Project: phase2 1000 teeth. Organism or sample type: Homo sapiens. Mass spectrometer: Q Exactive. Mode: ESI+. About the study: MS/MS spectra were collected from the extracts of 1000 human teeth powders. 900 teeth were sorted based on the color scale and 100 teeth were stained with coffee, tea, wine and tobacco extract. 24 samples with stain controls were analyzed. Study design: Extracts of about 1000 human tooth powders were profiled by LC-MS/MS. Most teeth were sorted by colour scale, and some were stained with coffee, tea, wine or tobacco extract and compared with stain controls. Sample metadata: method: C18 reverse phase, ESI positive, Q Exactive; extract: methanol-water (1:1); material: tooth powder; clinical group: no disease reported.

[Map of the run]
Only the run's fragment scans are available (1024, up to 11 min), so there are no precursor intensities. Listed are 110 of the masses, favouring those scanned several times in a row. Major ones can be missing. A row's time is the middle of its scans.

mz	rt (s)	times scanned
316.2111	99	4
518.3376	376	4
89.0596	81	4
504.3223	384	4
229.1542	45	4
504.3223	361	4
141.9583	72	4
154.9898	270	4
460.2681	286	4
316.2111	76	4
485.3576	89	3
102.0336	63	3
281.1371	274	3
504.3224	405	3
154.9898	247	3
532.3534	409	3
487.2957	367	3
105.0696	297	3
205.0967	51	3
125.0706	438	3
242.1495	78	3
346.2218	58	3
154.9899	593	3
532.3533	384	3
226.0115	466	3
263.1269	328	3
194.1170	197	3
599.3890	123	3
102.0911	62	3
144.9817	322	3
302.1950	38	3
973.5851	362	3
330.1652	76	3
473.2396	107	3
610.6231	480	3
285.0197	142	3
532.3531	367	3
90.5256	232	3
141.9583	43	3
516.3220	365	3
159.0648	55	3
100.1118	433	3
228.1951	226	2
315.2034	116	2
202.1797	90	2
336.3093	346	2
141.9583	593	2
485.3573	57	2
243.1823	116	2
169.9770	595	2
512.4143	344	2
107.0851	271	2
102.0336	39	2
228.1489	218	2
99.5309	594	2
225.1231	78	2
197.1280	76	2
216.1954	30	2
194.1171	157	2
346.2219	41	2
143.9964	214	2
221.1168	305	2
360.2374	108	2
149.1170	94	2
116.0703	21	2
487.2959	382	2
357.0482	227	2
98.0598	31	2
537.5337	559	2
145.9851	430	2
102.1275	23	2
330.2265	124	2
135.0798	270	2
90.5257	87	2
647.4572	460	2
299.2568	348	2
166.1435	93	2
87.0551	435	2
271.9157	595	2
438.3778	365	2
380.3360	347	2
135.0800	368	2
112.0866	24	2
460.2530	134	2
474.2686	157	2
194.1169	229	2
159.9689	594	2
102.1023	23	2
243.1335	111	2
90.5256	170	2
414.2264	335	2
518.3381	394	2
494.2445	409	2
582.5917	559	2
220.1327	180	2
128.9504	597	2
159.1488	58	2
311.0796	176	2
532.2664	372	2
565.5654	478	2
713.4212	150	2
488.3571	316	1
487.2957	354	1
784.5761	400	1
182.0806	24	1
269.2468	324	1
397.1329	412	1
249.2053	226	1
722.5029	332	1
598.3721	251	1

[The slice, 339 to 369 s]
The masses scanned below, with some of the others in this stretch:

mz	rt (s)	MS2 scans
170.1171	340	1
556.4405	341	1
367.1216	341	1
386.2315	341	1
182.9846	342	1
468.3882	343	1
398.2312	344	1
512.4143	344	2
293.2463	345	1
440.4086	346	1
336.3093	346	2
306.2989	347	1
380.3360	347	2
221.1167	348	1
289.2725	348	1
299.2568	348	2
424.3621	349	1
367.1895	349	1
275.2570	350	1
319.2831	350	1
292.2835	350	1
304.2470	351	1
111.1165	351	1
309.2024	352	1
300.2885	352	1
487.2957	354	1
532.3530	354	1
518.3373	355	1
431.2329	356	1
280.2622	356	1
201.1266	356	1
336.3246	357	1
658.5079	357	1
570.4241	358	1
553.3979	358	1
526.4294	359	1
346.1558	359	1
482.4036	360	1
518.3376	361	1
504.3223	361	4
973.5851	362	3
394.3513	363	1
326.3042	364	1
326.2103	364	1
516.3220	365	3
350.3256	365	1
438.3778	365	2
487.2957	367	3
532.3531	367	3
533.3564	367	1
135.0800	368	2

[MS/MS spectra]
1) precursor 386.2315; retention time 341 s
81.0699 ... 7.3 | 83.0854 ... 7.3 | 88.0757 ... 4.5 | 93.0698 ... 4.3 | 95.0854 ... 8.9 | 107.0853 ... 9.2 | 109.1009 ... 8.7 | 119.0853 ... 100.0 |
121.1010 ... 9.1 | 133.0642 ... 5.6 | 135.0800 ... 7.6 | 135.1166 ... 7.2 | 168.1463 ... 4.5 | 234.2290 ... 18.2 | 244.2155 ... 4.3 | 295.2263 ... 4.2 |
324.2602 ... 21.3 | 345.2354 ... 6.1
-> Ion formula probably C23H32NO4+. Another ion of the same compound would help confirm this.
Fragment ions: 135.1166 C10H15+; 135.0800 C9H11O+; 133.0642 C9H9O+; 121.1010 C9H13+; 119.0853 C9H11+; 109.1009 C8H13+; 107.0853 C8H11+; 95.0854 C7H11+; 93.0698 C7H9+; 83.0854 C6H11+; 81.0699 C6H9+

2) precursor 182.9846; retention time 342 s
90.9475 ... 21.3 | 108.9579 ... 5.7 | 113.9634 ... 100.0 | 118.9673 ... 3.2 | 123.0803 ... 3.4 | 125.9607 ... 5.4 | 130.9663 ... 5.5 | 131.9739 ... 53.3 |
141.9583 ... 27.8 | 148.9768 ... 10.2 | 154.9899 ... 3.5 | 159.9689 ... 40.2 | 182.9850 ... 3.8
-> Likely inorganic or metal-containing ion.

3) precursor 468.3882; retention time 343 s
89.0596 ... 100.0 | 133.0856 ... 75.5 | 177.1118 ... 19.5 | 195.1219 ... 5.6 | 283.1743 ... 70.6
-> Ion C24H54NO7+, likely [M+NH4]+ of C24H50O7; structure open. Likely class: Organooxygen compounds.
Ranked candidates for C24H50O7 [M+NH4]+: Hexaethylene glycol monododecyl ether, CCCCCCCCCCCCOCCOCCOCCOCCOCCOCCO 38%; CCCCCCCCCCC(C)OCCOCCOCCOCCOCCOCCO (in silico) 5%; none of these 57%
Fragment ions: 283.1743 C12H27O7+; 195.1219 C8H19O5+

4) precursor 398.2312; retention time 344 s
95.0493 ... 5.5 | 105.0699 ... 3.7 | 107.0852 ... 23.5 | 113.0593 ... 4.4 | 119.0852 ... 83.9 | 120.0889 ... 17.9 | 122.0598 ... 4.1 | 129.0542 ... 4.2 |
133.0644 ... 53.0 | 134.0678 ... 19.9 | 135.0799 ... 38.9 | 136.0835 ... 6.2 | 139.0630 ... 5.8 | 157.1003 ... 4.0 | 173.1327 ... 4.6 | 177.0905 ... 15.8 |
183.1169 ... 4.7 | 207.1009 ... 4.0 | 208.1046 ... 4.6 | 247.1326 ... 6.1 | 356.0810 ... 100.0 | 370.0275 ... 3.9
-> Ion C24H32NO4+, likely [M+NH4]+ of C24H28O4; structure open.
Fragment ions: 247.1326 C15H19O3+; 207.1009 C12H15O3+; 183.1169 C14H15+; 177.0905 C11H13O2+; 173.1327 C13H17+; 135.0799 C9H11O+; 133.0644 C9H9O+; 129.0542 C6H9O3+; 119.0852 C9H11+; 113.0593 C6H9O2+; 107.0852 C8H11+; 95.0493 C6H7O+

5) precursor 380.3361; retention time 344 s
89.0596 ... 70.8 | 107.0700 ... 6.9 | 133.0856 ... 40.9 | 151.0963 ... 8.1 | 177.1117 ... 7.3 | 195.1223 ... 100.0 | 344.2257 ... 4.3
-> Tentatively 3,6,9,12-Tetraoxatetracosan-1-ol, CCCCCCCCCCCCOCCOCCOCCOCCO or a related isomer (C20H42O5, [M+NH4]+). Likely class: Organooxygen compounds.
Fragment ions: 195.1223 C8H19O5+; 151.0963 C6H15O4+; 107.0700 C4H11O3+

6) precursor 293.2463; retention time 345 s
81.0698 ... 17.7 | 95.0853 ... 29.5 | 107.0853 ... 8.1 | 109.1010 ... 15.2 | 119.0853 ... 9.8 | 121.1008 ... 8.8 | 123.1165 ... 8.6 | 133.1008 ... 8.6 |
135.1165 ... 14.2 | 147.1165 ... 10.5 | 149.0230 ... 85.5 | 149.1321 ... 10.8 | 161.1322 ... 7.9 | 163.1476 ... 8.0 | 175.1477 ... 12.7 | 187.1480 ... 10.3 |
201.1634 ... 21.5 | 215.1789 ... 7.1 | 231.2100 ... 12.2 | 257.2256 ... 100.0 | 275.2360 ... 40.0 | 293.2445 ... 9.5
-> Ion C19H33O2+, likely [M+H]+ of C19H32O2; structure open.
Fragment ions: 293.2445 precursor; 275.2360 C19H31O+ loss of H2O; 257.2256 C19H29+ loss of 2 H2O; 231.2100 C17H27+ loss of C2H6O2; 215.1789 C16H23+; 175.1477 C13H19+; 163.1476 C12H19+; 161.1322 C12H17+; 149.1321 C11H17+; 147.1165 C11H15+; 135.1165 C10H15+; 133.1008 C10H13+; 123.1165 C9H15+; 121.1008 C9H13+; 119.0853 C9H11+; 109.1010 C8H13+; 107.0853 C8H11+; 95.0853 C7H11+; 81.0698 C6H9+

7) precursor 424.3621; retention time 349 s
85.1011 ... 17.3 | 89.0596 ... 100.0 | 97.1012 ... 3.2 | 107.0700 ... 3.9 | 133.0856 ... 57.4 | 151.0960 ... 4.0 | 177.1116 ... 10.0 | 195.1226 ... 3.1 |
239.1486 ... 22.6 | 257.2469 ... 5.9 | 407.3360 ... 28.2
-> Likely Laureth-5, CCCCCCCCCCCCOCCOCCOCCOCCOCCO or a close isomer (C22H46O6, [M+NH4]+).
Fragment ions: 407.3360 C22H47O6+ loss of NH3; 239.1486 C10H23O6+; 85.1011 C6H13+

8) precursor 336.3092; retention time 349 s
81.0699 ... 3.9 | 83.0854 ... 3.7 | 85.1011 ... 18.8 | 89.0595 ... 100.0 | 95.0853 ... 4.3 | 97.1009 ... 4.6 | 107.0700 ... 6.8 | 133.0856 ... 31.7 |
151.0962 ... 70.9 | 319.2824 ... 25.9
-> Likely Triethylene Glycol Monododecyl Ether, CCCCCCCCCCCCOCCOCCOCCO or a close isomer (C18H38O4, [M+NH4]+). Likely class: Organooxygen compounds.
Fragment ions: 319.2824 C18H39O4+ loss of NH3; 151.0962 C6H15O4+; 107.0700 C4H11O3+; 97.1009 C7H13+; 95.0853 C7H11+; 85.1011 C6H13+

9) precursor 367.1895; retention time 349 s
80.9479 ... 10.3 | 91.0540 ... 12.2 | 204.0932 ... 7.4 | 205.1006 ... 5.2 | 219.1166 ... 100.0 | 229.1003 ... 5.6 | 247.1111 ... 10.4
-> Ion C23H27O4+, likely [M+H]+ of C23H26O4; structure open.
Fragment ions: 247.1111 C18H15O+; 219.1166 C17H15+; 205.1006 C16H13+; 91.0540 C7H7+

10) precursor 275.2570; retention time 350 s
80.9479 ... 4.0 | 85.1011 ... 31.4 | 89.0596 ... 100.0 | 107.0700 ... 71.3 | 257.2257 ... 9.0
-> Likely 2-(2-dodecoxyethoxy)ethanol, CCCCCCCCCCCCOCCOCCO or a close isomer (C16H34O3, [M+H]+). Likely class: Organooxygen compounds.
Fragment ions: 107.0700 C4H11O3+; 85.1011 C6H13+

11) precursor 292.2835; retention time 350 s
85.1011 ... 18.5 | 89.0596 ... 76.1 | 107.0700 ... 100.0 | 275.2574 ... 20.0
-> Appears at about the same time as scan 10, and the two masses fit one molecule, C16H34O3, as [M+H]+ there and [M+NH4]+ here. Tentatively 2-(2-dodecoxyethoxy)ethanol, CCCCCCCCCCCCOCCOCCO or a related isomer (C16H34O3, [M+NH4]+). Likely class: Organooxygen compounds.
Fragment ions: 275.2574 C16H35O3+ loss of NH3; 107.0700 C4H11O3+; 85.1011 C6H13+

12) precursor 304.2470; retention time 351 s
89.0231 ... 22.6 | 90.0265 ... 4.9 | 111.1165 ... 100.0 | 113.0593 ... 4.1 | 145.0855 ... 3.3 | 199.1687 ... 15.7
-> Ion formula probably C16H34NO4+. Another ion of the same compound would help confirm this.
Fragment ions: 199.1687 C12H23O2+; 113.0593 C6H9O2+; 111.1165 C8H15+; 89.0231 C3H5O3+

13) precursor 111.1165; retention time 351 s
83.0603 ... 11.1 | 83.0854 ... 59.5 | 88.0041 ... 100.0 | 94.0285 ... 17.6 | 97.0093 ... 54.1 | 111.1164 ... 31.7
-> Ion formula probably C8H15+. May be an in-source fragment.

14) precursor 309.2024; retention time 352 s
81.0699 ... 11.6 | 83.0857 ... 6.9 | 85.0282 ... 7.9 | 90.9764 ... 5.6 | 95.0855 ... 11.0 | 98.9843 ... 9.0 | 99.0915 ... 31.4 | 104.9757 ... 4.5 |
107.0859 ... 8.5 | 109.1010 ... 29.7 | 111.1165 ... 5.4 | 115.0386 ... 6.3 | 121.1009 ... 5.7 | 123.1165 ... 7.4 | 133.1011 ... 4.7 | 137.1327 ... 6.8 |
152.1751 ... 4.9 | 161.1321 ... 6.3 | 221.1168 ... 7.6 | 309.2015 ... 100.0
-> Ion formula probably C16H30NaO4+. Another ion of the same compound would help confirm this.
Fragment ions: 309.2015 precursor; 161.1321 C12H17+; 137.1327 C10H17+; 133.1011 C10H13+; 123.1165 C9H15+; 121.1009 C9H13+; 115.0386 C5H7O3+; 111.1165 C8H15+; 109.1010 C8H13+; 107.0859 C8H11+; 95.0855 C7H11+; 85.0282 C4H5O2+; 83.0857 C6H11+; 81.0699 C6H9+

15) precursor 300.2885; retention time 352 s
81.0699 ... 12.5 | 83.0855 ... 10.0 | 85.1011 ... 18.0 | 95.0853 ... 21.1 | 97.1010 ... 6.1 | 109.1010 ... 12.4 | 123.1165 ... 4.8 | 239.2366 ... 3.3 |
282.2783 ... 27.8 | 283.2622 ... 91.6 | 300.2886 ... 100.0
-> Likely Palmitoylethanolamide, CCCCCCCCCCCCCCCC(=O)NCCO or a close isomer (C18H37NO2, [M+H]+). Likely class: Organonitrogen compounds.
Fragment ions: 300.2886 precursor; 283.2622 C18H35O2+ loss of NH3; 282.2783 C18H36NO+ loss of H2O; 123.1165 C9H15+; 109.1010 C8H13+; 97.1010 C7H13+; 95.0853 C7H11+; 85.1011 C6H13+; 83.0855 C6H11+; 81.0699 C6H9+

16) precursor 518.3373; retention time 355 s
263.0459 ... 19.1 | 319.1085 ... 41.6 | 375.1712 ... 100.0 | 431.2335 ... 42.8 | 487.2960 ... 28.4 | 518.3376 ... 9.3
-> Precursor loses CH5N to 487.2960. Tentative formulas, best first: C30H49NO4P+ 0.35. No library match.

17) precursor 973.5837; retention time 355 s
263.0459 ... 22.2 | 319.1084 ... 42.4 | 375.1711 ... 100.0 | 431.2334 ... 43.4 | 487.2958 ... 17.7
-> Ion formula probably C58H87O8P2+.
Fragment ions: 375.1711 C21H28O4P+; 319.1084 C17H20O4P+; 263.0459 C13H12O4P+

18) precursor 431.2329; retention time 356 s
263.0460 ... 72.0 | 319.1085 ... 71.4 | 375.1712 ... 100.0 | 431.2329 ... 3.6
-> Precursor loses C4H8 to 375.1712. Tentative formulas, best first: C27H31N2O3+ 0.10. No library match.

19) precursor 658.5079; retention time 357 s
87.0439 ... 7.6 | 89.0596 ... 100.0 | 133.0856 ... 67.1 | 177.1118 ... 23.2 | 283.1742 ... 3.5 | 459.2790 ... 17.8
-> Ion C33H72NO11+, likely [M+NH4]+ of C33H68O11; structure open. Likely class: Organooxygen compounds.
Ranked candidates for C33H68O11 [M+NH4]+: C13-Alcohol-10-ethoxylate, CCCCCCCCCCCCCOCCOCCOCCOCCOCCOCCOCCOCCOCCOCCO 23%; CCCCCCCCCCCC(C)OCCOCCOCCOCCOCCOCCOCCOCCOCCOCCO 20%; CC(C)CCCCCCCCCCOCCOCCOCCOCCOCCOCCOCCOCCOCCOCCO 5%; none of these 52%
Fragment ions: 459.2790 C20H43O11+; 177.1118 C8H17O4+; 133.0856 C6H13O3+; 89.0596 C4H9O2+; 87.0439 C4H7O2+

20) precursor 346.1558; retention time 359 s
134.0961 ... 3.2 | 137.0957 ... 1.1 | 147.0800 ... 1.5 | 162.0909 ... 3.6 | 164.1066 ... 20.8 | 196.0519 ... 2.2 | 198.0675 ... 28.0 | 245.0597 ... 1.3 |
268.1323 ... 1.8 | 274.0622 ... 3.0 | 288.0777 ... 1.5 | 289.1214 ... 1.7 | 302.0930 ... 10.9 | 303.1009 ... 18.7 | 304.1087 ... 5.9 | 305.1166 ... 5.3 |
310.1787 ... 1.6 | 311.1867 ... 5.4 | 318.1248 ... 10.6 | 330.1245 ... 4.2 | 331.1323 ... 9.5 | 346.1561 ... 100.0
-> Ion C20H25ClNO2+, likely [M+H]+ of C20H24ClNO2; structure open.
Ranked candidates for C20H24ClNO2 [M+H]+: CC1=CC(=O)C(C(C)C)=CC1=Nc1cc(C(C)C)c(O)c(Cl)c1C (in silico) 11%; none of these 89%
Fragment ions: 346.1561 precursor; 331.1323 C19H22ClNO2+•; 330.1245 C19H21ClNO2+ loss of CH4; 318.1248 C18H21ClNO2+ loss of C2H4; 311.1867 C20H25NO2+•; 310.1787 C20H24NO2+ loss of HCl; 305.1166 C17H20ClNO2+•; 304.1087 C17H19ClNO2+ loss of C3H6; 303.1009 C17H18ClNO2+•; 302.0930 C17H17ClNO2+ loss of C3H8; 288.0777 C16H15ClNO2+ loss of C4H10; 274.0622 C15H13ClNO2+ loss of C5H12; 268.1323 C17H18NO2+ loss of C3H7Cl; 198.0675 C10H13ClNO+; 196.0519 C10H11ClNO+; 164.1066 C10H14NO+; 162.0909 C10H12NO+; 147.0800 C10H11O+; 134.0961 C9H12N+

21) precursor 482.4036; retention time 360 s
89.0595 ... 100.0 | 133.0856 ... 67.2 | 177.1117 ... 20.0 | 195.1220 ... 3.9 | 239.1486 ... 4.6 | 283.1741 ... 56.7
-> Ion C25H56NO7+, likely [M+NH4]+ of C25H52O7; structure open. Likely class: Organooxygen compounds.
Ranked candidates for C25H52O7 [M+NH4]+: CCCCCCCCCCCCCOCCOCCOCCOCCOCCOCCO 27%; CCCCCCCCCCCC(C)OCCOCCOCCOCCOCCOCCO (in silico) 8%; none of these 65%
Fragment ions: 283.1741 C12H27O7+; 239.1486 C10H23O6+

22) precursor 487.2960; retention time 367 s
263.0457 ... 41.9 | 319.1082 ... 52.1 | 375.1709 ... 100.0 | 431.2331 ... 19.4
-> Tentatively CC(C)(C)c1cc2c(c(C(C)(C)C)c1)OP(=O)(O)Oc1c(cc(C(C)(C)C)cc1C(C)(C)C)C2 (C29H43O4P, [M+H]+). Likely class: Organic phosphoric acids and derivatives.
Ranked candidates for C29H43O4P [M+H]+: CC(C)(C)c1cc2c(c(C(C)(C)C)c1)OP(=O)(O)Oc1c(cc(C(C)(C)C)cc1C(C)(C)C)C2 54%; CC(C)(C)c1ccc2c(C(C)(C)C)c1Cc1c(C(C)(C)C)ccc(c1C(C)(C)C)OP(=O)(O)O2 4%; COP1(=O)Oc2c(cc(C(C)(C)C)cc2C(C)(C)C)-c2cc(C(C)(C)C)cc(C(C)(C)C)c2O1 4%; CC(C)(C)c1cc2c(c(C(C)(C)C)c1)Cc1c(cc(C(C)(C)C)cc1C(C)(C)C)OP(=O)(O)O2 4%; none of these 34%
Fragment ions: 431.2331 C25H36O4P+ loss of C4H8; 375.1709 C21H28O4P+; 319.1082 C17H20O4P+; 263.0457 C13H12O4P+

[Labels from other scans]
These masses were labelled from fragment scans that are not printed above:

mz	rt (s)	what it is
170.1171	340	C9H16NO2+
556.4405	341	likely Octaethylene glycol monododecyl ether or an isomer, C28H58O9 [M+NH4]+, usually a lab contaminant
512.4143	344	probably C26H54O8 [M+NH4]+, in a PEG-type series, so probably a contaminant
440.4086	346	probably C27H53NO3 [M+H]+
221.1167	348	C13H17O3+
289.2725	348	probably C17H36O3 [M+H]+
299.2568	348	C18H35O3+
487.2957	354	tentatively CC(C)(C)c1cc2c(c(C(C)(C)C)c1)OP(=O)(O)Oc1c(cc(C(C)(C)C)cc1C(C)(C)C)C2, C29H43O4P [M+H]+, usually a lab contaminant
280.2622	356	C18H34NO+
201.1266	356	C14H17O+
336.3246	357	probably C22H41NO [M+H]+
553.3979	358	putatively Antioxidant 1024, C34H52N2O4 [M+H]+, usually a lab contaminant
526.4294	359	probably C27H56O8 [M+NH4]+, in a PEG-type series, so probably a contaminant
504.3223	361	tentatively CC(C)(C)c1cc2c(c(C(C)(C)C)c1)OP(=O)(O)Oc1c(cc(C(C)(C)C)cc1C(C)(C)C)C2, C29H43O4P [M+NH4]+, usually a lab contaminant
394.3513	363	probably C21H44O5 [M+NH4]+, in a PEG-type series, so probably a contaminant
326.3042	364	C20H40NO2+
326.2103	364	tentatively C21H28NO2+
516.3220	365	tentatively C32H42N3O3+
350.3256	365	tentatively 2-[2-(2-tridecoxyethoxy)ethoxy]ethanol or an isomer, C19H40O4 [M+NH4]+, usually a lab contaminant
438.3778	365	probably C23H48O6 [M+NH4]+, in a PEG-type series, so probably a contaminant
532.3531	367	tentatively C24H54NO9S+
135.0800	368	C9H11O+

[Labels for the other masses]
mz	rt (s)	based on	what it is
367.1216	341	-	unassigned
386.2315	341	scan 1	tentatively C23H32NO4+
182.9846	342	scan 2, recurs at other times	probably an inorganic or metal-containing ion (perhaps background, or a peak's tail)
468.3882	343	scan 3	probably C24H50O7 [M+NH4]+, in a PEG-type series, so probably a contaminant
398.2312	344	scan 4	probably C24H28O4 [M+NH4]+
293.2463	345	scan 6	probably C19H32O2 [M+H]+
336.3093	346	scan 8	likely Triethylene Glycol Monododecyl Ether or an isomer, C18H38O4 [M+NH4]+, usually a lab contaminant
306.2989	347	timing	probably [M+NH4]+ of the molecule that gives 289.2725 (C17H36O3)
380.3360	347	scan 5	tentatively 3,6,9,12-Tetraoxatetracosan-1-ol or an isomer, C20H42O5 [M+NH4]+, usually a lab contaminant
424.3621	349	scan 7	likely Laureth-5 or an isomer, C22H46O6 [M+NH4]+, usually a lab contaminant
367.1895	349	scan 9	probably C23H26O4 [M+H]+
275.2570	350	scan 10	likely 2-(2-dodecoxyethoxy)ethanol or an isomer, C16H34O3 [M+H]+, usually a lab contaminant
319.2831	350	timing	probably [M+H]+ of the molecule that gives 336.3093 (likely Triethylene Glycol Monododecyl Ether or an isomer), usually a lab contaminant
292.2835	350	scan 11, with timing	probably [M+NH4]+ of the molecule that gives 275.2570 (likely 2-(2-dodecoxyethoxy)ethanol or an isomer), usually a lab contaminant
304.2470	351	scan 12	tentatively C16H34NO4+
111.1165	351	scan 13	tentatively C8H15+
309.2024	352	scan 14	tentatively C16H30NaO4+
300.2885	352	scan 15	likely Palmitoylethanolamide or an isomer, C18H37NO2 [M+H]+
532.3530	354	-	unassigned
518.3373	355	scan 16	unassigned
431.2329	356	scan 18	unassigned
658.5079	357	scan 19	probably C33H68O11 [M+NH4]+
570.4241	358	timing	probably [M+NH4]+ of the molecule that gives 553.3979 (putatively Antioxidant 1024), usually a lab contaminant
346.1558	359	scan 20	probably C20H24ClNO2 [M+H]+
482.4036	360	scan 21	probably C25H52O7 [M+NH4]+, in a PEG-type series, so probably a contaminant
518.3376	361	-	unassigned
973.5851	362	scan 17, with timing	probably [2M+H]+ of the molecule that gives 487.2957 (C29H43O4P), usually a lab contaminant
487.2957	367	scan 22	tentatively CC(C)(C)c1cc2c(c(C(C)(C)C)c1)OP(=O)(O)Oc1c(cc(C(C)(C)C)cc1C(C)(C)C)C2, C29H43O4P [M+H]+, usually a lab contaminant
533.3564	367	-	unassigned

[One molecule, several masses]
- At 346 s, 2 masses probably come from one molecule, likely Triethylene Glycol Monododecyl Ether or an isomer (C18H38O4), usually a lab contaminant: 336.3093 [M+NH4]+ and 319.2831 [M+H]+.
- At 348 s, 2 masses probably come from one molecule, C17H36O3: 289.2725 [M+H]+ and 306.2989 [M+NH4]+.
- At 350 s, 2 masses probably come from one molecule, likely 2-(2-dodecoxyethoxy)ethanol or an isomer (C16H34O3), usually a lab contaminant: 275.2570 [M+H]+ and 292.2835 [M+NH4]+.
- At 358 s, 2 masses probably come from one molecule, putatively Antioxidant 1024 (C34H52N2O4), usually a lab contaminant: 553.3979 [M+H]+ and 570.4241 [M+NH4]+.
- At 367 s, 2 masses probably come from one molecule, tentatively CC(C)(C)c1cc2c(c(C(C)(C)C)c1)OP(=O)(O)Oc1c(cc(C(C)(C)C)cc1C(C)(C)C)C2 (C29H43O4P), usually a lab contaminant: 487.2957 [M+H]+ and 973.5851 [2M+H]+.